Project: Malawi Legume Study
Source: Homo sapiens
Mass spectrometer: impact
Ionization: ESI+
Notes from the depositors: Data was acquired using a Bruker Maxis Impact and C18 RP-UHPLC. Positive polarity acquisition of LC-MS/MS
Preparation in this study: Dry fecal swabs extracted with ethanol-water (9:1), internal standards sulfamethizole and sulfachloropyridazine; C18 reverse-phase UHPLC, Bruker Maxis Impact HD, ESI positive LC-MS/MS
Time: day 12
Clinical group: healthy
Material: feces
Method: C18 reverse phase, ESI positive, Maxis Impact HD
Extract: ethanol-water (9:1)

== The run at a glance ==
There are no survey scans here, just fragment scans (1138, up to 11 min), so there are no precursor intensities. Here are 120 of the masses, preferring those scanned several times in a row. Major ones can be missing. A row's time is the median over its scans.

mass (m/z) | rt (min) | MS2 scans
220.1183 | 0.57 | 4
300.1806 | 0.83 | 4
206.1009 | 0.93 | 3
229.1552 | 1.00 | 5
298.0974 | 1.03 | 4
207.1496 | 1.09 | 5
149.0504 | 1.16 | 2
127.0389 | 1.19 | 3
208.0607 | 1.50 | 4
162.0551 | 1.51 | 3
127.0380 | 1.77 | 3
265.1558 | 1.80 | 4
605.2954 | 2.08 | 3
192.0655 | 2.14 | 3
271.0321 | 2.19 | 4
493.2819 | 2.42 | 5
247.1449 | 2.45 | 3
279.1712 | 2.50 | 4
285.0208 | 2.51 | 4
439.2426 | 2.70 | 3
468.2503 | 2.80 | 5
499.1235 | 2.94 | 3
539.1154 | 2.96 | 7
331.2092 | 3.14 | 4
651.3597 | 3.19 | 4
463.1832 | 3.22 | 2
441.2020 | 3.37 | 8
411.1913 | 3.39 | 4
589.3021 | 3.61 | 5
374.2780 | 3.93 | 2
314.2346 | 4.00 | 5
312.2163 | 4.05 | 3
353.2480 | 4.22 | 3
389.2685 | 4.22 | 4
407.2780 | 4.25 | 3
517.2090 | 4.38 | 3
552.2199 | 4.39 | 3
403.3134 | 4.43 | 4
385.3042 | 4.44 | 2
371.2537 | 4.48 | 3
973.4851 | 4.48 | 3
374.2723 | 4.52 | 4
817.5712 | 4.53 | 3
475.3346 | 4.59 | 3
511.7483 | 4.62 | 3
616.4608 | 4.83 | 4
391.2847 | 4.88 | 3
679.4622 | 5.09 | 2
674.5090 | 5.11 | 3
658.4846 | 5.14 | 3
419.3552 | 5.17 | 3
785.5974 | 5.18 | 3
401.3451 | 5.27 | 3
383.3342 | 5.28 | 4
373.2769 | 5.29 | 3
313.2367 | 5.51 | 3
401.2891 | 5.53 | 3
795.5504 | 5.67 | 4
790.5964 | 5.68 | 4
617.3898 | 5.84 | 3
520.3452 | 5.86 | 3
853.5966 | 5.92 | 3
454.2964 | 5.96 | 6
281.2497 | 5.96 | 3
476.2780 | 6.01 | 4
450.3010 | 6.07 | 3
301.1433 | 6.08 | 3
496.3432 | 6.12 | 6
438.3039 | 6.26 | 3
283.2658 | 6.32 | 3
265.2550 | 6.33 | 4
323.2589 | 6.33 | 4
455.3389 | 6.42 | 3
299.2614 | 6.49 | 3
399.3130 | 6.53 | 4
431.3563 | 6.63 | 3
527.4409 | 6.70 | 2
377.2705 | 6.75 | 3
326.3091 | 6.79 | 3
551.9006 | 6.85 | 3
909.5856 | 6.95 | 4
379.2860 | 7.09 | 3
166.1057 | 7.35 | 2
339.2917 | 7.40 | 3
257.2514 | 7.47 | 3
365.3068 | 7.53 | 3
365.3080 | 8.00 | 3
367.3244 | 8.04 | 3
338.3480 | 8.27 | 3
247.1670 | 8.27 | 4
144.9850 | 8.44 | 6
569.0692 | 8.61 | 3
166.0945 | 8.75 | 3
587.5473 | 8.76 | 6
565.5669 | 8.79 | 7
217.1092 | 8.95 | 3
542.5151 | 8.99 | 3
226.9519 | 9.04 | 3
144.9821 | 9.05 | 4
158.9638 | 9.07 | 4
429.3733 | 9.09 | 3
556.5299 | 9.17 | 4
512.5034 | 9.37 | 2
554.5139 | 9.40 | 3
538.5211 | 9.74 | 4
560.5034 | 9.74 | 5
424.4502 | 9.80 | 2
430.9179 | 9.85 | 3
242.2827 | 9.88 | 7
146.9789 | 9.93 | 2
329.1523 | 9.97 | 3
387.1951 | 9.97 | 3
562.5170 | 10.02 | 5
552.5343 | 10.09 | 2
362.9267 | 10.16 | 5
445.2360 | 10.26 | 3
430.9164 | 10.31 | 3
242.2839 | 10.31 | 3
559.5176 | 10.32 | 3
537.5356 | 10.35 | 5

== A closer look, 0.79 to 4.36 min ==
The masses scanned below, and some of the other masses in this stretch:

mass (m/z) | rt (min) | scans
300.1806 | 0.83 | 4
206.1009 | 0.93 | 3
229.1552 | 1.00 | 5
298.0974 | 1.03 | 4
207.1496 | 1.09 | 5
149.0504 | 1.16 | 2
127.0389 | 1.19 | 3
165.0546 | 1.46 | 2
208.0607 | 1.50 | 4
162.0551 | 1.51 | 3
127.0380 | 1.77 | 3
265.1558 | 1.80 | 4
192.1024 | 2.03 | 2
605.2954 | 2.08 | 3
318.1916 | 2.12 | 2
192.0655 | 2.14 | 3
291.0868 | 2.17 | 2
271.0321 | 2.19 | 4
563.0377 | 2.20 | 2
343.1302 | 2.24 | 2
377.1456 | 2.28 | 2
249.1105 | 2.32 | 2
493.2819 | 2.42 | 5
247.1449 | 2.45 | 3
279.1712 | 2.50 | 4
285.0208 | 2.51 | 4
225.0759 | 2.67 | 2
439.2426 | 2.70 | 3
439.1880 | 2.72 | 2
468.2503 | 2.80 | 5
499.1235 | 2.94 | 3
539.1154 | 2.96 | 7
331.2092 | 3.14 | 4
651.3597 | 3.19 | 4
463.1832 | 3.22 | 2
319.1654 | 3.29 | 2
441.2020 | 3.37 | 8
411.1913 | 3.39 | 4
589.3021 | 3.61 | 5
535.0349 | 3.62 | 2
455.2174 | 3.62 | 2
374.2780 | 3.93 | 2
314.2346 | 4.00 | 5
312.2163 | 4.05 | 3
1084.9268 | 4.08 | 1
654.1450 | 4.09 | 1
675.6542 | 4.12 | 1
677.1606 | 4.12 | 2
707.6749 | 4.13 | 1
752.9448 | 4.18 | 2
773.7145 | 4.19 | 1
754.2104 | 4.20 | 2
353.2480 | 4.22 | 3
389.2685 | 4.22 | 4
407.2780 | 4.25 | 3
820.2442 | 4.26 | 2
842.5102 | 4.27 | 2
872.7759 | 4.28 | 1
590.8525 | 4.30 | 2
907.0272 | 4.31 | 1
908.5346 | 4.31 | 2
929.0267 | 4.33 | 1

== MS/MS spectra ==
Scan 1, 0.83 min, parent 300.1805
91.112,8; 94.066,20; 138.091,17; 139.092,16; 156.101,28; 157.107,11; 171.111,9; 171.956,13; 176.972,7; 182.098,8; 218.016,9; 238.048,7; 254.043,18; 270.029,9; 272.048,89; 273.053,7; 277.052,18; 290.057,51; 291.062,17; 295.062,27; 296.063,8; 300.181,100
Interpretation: Tentative composition C15H26NO5+. Some main peaks are unassigned, so the spectrum may be mixed.

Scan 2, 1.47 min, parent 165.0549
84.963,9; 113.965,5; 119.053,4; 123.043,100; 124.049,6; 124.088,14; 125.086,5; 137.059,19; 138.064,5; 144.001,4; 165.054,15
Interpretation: Tentative composition C9H9O3+. A better scan would help confirm this. Estimated probability 0.84.
Fragment ions: 165.054: C9H9O3+ precursor; 137.059: C8H9O2+ (loss of CO); 123.043: C7H7O2+ (loss of C2H2O)

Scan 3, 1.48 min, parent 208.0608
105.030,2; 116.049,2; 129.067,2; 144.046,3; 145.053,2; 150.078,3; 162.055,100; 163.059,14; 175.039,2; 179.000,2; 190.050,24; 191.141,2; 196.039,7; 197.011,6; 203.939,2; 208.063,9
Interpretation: Ion C10H10NO4+, likely [M+H]+ of C10H9NO4; structure open. A better scan would help confirm this. Estimated probability 0.88.
Fragment ions: 208.063: C10H10NO4+ precursor; 190.050: C10H8NO3+ (loss of H2O); 162.055: C9H8NO2+ (loss of CH2O2)

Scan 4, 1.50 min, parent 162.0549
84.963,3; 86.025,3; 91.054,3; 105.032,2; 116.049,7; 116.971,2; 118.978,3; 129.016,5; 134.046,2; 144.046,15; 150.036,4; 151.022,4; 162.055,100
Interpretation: Composition C9H8NO2+; not identified further. Possibly formed in the source.

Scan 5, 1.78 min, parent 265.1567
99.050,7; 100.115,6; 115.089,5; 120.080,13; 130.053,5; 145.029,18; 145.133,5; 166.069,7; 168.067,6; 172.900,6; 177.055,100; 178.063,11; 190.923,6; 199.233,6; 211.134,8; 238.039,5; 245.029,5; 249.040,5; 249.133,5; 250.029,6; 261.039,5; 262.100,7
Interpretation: Tentatively Feruloylputrescine, COc1cc(C=CC(=O)NCCCCN)ccc1O or a related isomer (C14H20N2O3, [M+H]+). A better scan would help confirm this. Estimated probability 0.64.
Fragment ions: 211.134: C12H19O3+ (loss of C2H2N2); 177.055: C10H9O3+ (loss of C4H12N2); 168.067: C8H10NO3+ (loss of C6H11N); 145.133: C7H17N2O+; 145.029: C9H5O2+; 120.080: C8H10N+
Structure candidates for C14H20N2O3 [M+H]+, most likely first: 0.36 Feruloylputrescine, COc1cc(C=CC(=O)NCCCCN)ccc1O; 0.04 COc1ccc(C=CC(=O)NCCCCN)cc1O; 0.60 not listed

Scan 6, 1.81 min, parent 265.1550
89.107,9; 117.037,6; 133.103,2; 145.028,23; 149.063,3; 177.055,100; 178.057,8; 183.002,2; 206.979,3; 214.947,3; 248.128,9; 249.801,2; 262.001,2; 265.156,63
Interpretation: Likely Feruloylputrescine, COc1cc(C=CC(=O)NCCCCN)ccc1O or a close isomer (C14H20N2O3, [M+H]+). A better scan would help confirm this. Estimated probability 0.71.
Fragment ions: 265.156: C14H21N2O3+ precursor; 248.128: C14H18NO3+ (loss of NH3); 177.055: C10H9O3+ (loss of C4H12N2); 145.028: C9H5O2+; 89.107: C4H13N2+
Structure candidates for C14H20N2O3 [M+H]+, most likely first: 0.42 Feruloylputrescine, COc1cc(C=CC(=O)NCCCCN)ccc1O; 0.17 COc1ccc(C=CC(=O)NCCCCN)cc1O; 0.41 not listed

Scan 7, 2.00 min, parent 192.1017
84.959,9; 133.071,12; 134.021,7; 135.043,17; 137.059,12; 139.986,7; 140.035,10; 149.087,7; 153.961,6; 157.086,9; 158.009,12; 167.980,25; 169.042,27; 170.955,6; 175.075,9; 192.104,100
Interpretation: Neutral losses: NH3 to 175.075.

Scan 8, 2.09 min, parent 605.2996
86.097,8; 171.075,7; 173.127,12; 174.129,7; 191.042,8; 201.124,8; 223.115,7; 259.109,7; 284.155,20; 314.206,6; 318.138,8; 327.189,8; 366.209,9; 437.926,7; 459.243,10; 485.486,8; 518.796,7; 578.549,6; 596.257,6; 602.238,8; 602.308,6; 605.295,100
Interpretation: Neutral losses: C6H10O4 to 459.243. Low-mass fragments fit 174.129 C12H16N+, 86.097 C5H12N+. Often a marker: 86.097 (leucine or isoleucine immonium); isomers are possible.

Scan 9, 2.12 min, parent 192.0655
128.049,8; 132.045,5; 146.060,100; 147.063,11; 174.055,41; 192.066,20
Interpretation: Likely (2-oxo-2,3-dihydro-1H-indol-3-yl)acetic acid, O=C(O)CC1C(O)=Nc2ccccc21 (C10H9NO3, [M+H]+). Estimated probability 0.78. Likely class: Indoles and derivatives.
Fragment ions: 192.066: C10H10NO3+ precursor; 174.055: C10H8NO2+ (loss of H2O); 146.060: C9H8NO+ (loss of CH2O2); 132.045: C8H6NO+ (loss of C2H4O2); 128.049: C9H6N+ (loss of CH2O2 + H2O)
Structure candidates for C10H9NO3 [M+H]+, most likely first: 0.78 (2-oxo-2,3-dihydro-1H-indol-3-yl)acetic acid, O=C(O)CC1C(O)=Nc2ccccc21; 0.03 4-hydroxy-1,2-dihydroquinoline-2-carboxylic acid, O=C(O)C1C=C(O)c2ccccc2N1; 0.19 not listed

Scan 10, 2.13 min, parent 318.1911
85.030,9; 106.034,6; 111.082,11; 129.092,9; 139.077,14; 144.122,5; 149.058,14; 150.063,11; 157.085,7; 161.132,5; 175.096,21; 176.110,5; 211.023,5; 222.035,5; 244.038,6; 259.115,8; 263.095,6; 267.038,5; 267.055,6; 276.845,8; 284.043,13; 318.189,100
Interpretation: Composition C15H28NO6+; not identified further. A better scan would help confirm this.

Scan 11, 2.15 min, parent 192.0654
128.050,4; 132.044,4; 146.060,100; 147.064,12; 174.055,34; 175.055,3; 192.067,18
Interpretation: Likely (2-oxo-2,3-dihydro-1H-indol-3-yl)acetic acid, O=C(O)CC1C(O)=Nc2ccccc21 (C10H9NO3, [M+H]+). Estimated probability 0.78. Likely class: Indoles and derivatives.
Fragment ions: 192.067: C10H10NO3+ precursor; 174.055: C10H8NO2+ (loss of H2O); 146.060: C9H8NO+ (loss of CH2O2); 132.044: C8H6NO+ (loss of C2H4O2); 128.050: C9H6N+ (loss of CH2O2 + H2O)
Structure candidates for C10H9NO3 [M+H]+, most likely first: 0.78 (2-oxo-2,3-dihydro-1H-indol-3-yl)acetic acid, O=C(O)CC1C(O)=Nc2ccccc21; 0.03 4-hydroxy-1,2-dihydroquinoline-2-carboxylic acid, O=C(O)C1C=C(O)c2ccccc2N1; 0.19 not listed

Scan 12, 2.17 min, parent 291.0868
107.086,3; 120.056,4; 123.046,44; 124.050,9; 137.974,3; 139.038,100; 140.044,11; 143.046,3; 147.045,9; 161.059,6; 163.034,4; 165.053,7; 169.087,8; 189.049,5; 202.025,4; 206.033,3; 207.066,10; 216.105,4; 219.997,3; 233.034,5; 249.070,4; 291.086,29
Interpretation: Tentatively epicatechin, Oc1cc(O)c2c(c1)OC(c1ccc(O)c(O)c1)C(O)C2 or a related isomer (C15H14O6, [M+H]+). A better scan would help confirm this. Estimated probability 0.63.
Fragment ions: 291.086: C15H15O6+ precursor; 207.066: C11H11O4+ (loss of C4H4O2); 161.059: C10H9O2+; 147.045: C9H7O2+; 139.038: C7H7O3+
Structure candidates for C15H14O6 [M+H]+, most likely first: 0.32 epicatechin, Oc1cc(O)c2c(c1)OC(c1ccc(O)c(O)c1)C(O)C2; 0.03 3`,4,4`,5,7-Pentahydroxyflavan, Oc1cc(O)c2c(c1)OC(c1ccc(O)c(O)c1)CC2O; 0.65 not listed

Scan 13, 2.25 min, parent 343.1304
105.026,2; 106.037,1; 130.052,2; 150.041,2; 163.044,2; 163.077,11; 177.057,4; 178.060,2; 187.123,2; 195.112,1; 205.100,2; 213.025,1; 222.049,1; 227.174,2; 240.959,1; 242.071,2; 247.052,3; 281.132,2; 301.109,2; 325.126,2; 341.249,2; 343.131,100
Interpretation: Tentative composition C18H19N2O5+. A better scan would help confirm this.

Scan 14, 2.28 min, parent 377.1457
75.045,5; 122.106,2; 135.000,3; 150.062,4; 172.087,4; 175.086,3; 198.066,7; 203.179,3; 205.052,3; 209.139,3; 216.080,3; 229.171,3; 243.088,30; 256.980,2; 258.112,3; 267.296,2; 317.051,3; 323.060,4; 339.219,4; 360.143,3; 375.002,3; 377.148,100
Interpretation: [M+H]+ of C17H20N4O6; best candidate, uncertain: Riboflavin, Cc1cc2nc3c(=O)[nH]c(=O)nc-3n(CC(O)C(O)C(O)CO)c2cc1C. Estimated probability 0.56. Likely class: Pteridines and derivatives.
Fragment ions: 377.148: C17H21N4O6+ precursor; 258.112: C15H16NO3+; 229.171: C15H21N2+; 216.080: C16H10N+; 209.139: C10H17N4O+; 198.066: C11H8N3O+; 175.086: C10H11N2O+; 172.087: C10H10N3+; 75.045: C3H7O2+
Structure candidates for C17H20N4O6 [M+H]+, most likely first: 0.56 Riboflavin, Cc1cc2nc3c(=O)[nH]c(=O)nc-3n(CC(O)C(O)C(O)CO)c2cc1C; 0.09 Cc1ccc2c(nc3c(=O)[nH]c(=O)nc-3n2CC(O)C(O)C(O)CO)c1C; 0.35 not listed

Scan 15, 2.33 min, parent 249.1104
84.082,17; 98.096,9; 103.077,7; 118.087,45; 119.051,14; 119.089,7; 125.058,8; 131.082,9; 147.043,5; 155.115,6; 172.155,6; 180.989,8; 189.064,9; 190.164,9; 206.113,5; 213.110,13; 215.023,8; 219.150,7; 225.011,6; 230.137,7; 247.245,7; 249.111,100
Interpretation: Low-mass fragments fit 118.087 C5H12NO2+, 98.096 C6H12N+, 84.082 C5H10N+. Often a marker: 84.082 (lysine or pipecolate immonium); isomers are possible.

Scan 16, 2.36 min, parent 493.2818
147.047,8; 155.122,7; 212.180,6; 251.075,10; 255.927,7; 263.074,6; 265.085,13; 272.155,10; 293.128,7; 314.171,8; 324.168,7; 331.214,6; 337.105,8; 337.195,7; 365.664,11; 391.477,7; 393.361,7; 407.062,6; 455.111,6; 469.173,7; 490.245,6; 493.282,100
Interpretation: Tentative composition C28H37N4O4+. A better scan would help confirm this.

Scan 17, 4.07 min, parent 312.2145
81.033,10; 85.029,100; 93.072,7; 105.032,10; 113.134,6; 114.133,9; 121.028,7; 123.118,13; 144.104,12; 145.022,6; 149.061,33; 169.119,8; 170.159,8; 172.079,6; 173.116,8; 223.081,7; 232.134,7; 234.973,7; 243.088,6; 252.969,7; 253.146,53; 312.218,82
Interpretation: Composition C17H30NO4+; not identified further. A better scan would help confirm this. Estimated probability 0.95.
Fragment ions: 312.218: C17H30NO4+ precursor; 253.146: C14H21O4+ (loss of C3H9N); 232.134: C14H18NO2+; 173.116: C9H17O3+; 149.061: C9H9O2+; 123.118: C9H15+; 121.028: C7H5O2+; 85.029: C4H5O2+; 81.033: C5H5O+

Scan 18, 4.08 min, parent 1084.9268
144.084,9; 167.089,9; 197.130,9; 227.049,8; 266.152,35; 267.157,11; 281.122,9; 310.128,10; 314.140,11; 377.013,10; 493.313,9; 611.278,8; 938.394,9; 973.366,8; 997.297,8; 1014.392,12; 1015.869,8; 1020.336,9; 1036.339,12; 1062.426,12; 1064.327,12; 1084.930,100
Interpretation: Tentative composition C71H122NO6+.

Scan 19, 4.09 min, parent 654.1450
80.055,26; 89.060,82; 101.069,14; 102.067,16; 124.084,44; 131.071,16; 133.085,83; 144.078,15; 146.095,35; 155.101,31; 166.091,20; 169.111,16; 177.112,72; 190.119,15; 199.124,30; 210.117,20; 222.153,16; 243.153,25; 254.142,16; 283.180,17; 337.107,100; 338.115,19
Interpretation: Low-mass fragments fit 89.060 C4H9O2+. Often a marker: 89.060 (polyethylene glycol unit); isomers are possible.

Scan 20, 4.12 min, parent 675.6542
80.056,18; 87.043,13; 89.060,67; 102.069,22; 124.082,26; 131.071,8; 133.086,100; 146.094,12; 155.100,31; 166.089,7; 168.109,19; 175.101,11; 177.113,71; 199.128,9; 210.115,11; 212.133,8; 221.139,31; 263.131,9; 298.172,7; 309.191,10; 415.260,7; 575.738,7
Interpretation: Low-mass fragments fit 89.060 C4H9O2+, 87.043 C4H7O2+. Often a marker: 89.060 (polyethylene glycol unit); isomers are possible.

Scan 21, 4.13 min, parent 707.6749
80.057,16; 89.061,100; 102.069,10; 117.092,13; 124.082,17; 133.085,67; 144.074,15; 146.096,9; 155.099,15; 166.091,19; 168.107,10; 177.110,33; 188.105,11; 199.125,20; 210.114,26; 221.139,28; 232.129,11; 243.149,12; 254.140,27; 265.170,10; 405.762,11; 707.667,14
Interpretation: Low-mass fragments fit 117.092 C6H13O2+, 89.061 C4H9O2+. Often a marker: 89.061 (polyethylene glycol unit); isomers are possible.

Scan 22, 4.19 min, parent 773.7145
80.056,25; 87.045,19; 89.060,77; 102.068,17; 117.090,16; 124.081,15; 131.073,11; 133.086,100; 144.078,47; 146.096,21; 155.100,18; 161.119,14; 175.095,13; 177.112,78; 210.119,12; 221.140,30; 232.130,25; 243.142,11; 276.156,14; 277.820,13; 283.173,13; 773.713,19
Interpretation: Low-mass fragments fit 146.096 C10H12N+, 89.060 C4H9O2+, 87.045 C4H7O2+. Often a marker: 89.060 (polyethylene glycol unit); isomers are possible.

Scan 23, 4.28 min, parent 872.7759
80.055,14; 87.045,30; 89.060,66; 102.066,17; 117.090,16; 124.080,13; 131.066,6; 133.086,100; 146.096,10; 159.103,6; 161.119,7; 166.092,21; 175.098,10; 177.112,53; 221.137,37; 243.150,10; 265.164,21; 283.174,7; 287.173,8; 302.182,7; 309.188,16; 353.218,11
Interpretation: Low-mass fragments fit 146.096 C10H12N+, 102.066 C3H8N3O+, 89.060 C4H9O2+, 87.045 C4H7O2+. Often a marker: 89.060 (polyethylene glycol unit); isomers are possible.

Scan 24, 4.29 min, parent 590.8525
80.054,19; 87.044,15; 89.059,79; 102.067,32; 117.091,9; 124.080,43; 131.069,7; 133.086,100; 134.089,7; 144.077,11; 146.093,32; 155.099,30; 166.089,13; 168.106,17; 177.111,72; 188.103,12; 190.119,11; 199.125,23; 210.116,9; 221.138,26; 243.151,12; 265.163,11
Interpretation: Low-mass fragments fit 89.059 C4H9O2+, 87.044 C4H7O2+. Often a marker: 89.059 (polyethylene glycol unit); isomers are possible.

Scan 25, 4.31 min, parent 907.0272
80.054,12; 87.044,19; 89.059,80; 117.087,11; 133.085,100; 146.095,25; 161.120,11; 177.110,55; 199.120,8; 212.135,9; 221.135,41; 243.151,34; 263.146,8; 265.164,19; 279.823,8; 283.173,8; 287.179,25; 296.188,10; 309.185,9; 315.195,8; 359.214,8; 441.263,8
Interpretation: Low-mass fragments fit 89.059 C4H9O2+, 87.044 C4H7O2+. Often a marker: 89.059 (polyethylene glycol unit); isomers are possible.

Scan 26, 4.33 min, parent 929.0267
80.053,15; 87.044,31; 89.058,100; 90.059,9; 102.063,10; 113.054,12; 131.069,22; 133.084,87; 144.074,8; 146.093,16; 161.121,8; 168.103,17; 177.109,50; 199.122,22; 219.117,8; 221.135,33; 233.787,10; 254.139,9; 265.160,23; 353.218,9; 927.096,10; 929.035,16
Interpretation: Low-mass fragments fit 87.044 C4H7O2+.

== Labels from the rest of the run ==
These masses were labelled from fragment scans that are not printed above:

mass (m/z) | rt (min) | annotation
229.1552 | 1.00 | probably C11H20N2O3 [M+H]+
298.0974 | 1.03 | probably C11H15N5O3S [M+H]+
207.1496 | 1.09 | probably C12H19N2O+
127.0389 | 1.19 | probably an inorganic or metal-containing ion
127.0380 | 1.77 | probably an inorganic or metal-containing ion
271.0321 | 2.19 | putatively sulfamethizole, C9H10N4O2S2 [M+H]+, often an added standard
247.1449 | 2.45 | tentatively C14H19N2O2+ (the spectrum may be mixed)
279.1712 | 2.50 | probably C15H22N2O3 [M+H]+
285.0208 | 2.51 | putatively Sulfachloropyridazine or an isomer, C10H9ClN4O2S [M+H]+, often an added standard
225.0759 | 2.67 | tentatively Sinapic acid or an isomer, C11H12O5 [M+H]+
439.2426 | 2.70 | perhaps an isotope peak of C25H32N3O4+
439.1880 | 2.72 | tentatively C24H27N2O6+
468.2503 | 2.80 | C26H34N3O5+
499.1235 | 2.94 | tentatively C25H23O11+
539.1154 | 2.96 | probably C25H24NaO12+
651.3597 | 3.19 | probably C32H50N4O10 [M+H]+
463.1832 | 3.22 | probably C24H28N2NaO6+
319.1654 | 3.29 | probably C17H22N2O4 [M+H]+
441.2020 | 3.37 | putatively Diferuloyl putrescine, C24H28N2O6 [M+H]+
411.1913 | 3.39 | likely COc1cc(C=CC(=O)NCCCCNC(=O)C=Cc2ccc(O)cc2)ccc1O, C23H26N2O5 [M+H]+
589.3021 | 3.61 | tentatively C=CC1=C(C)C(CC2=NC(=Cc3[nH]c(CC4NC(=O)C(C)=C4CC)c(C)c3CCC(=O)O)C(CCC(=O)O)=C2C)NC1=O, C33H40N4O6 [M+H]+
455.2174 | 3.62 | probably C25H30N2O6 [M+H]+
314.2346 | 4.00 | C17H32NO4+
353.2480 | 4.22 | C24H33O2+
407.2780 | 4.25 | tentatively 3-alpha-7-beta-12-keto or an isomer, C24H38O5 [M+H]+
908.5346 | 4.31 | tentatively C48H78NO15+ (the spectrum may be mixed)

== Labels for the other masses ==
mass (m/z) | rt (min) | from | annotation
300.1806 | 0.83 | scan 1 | tentatively C15H26NO5+ (the spectrum may be mixed)
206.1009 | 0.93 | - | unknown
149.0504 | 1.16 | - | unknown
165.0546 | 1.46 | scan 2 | tentatively C9H9O3+
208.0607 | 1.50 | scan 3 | probably C10H9NO4 [M+H]+
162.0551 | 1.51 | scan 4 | probably C9H8NO2+
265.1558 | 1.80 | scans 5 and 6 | likely Feruloylputrescine or an isomer, C14H20N2O3 [M+H]+
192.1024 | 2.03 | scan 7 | unknown
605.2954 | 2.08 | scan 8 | unknown
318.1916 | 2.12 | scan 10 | probably C15H28NO6+
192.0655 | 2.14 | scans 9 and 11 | likely (2-oxo-2,3-dihydro-1H-indol-3-yl)acetic acid, C10H9NO3 [M+H]+
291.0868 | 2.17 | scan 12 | tentatively epicatechin or an isomer, C15H14O6 [M+H]+
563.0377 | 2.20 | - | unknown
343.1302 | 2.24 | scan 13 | tentatively C18H19N2O5+
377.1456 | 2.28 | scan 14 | tentatively Riboflavin, C17H20N4O6 [M+H]+
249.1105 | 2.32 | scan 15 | unknown
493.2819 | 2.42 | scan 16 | tentatively C28H37N4O4+
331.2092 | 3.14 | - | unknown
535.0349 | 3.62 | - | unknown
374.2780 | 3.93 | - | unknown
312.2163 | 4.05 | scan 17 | probably C17H30NO4+
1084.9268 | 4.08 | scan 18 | tentatively C71H122NO6+
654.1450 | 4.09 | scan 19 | unknown
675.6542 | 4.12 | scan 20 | unknown
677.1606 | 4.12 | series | probably a PEG-type polymer or detergent, one of a series 44.026 Da apart in neutral mass
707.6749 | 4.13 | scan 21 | unknown
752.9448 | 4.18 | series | probably a PEG-type polymer or detergent, one of a series 44.026 Da apart in neutral mass
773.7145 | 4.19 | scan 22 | unknown
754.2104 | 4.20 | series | probably a PEG-type polymer or detergent, one of a series 44.026 Da apart in neutral mass
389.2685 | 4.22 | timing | probably [M+H-H2O]+ of the molecule that gives 407.2780 (tentatively 3-alpha-7-beta-12-keto or an isomer)
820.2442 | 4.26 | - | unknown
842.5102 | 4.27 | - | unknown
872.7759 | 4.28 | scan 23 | unknown
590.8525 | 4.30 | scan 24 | unknown
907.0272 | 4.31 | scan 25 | unknown
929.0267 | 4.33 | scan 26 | unknown

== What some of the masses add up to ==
- At 4.25 min, 2 masses probably come from one molecule, tentatively 3-alpha-7-beta-12-keto or an isomer (C24H38O5): 407.2780 [M+H]+ and 389.2685 [M+H-H2O]+.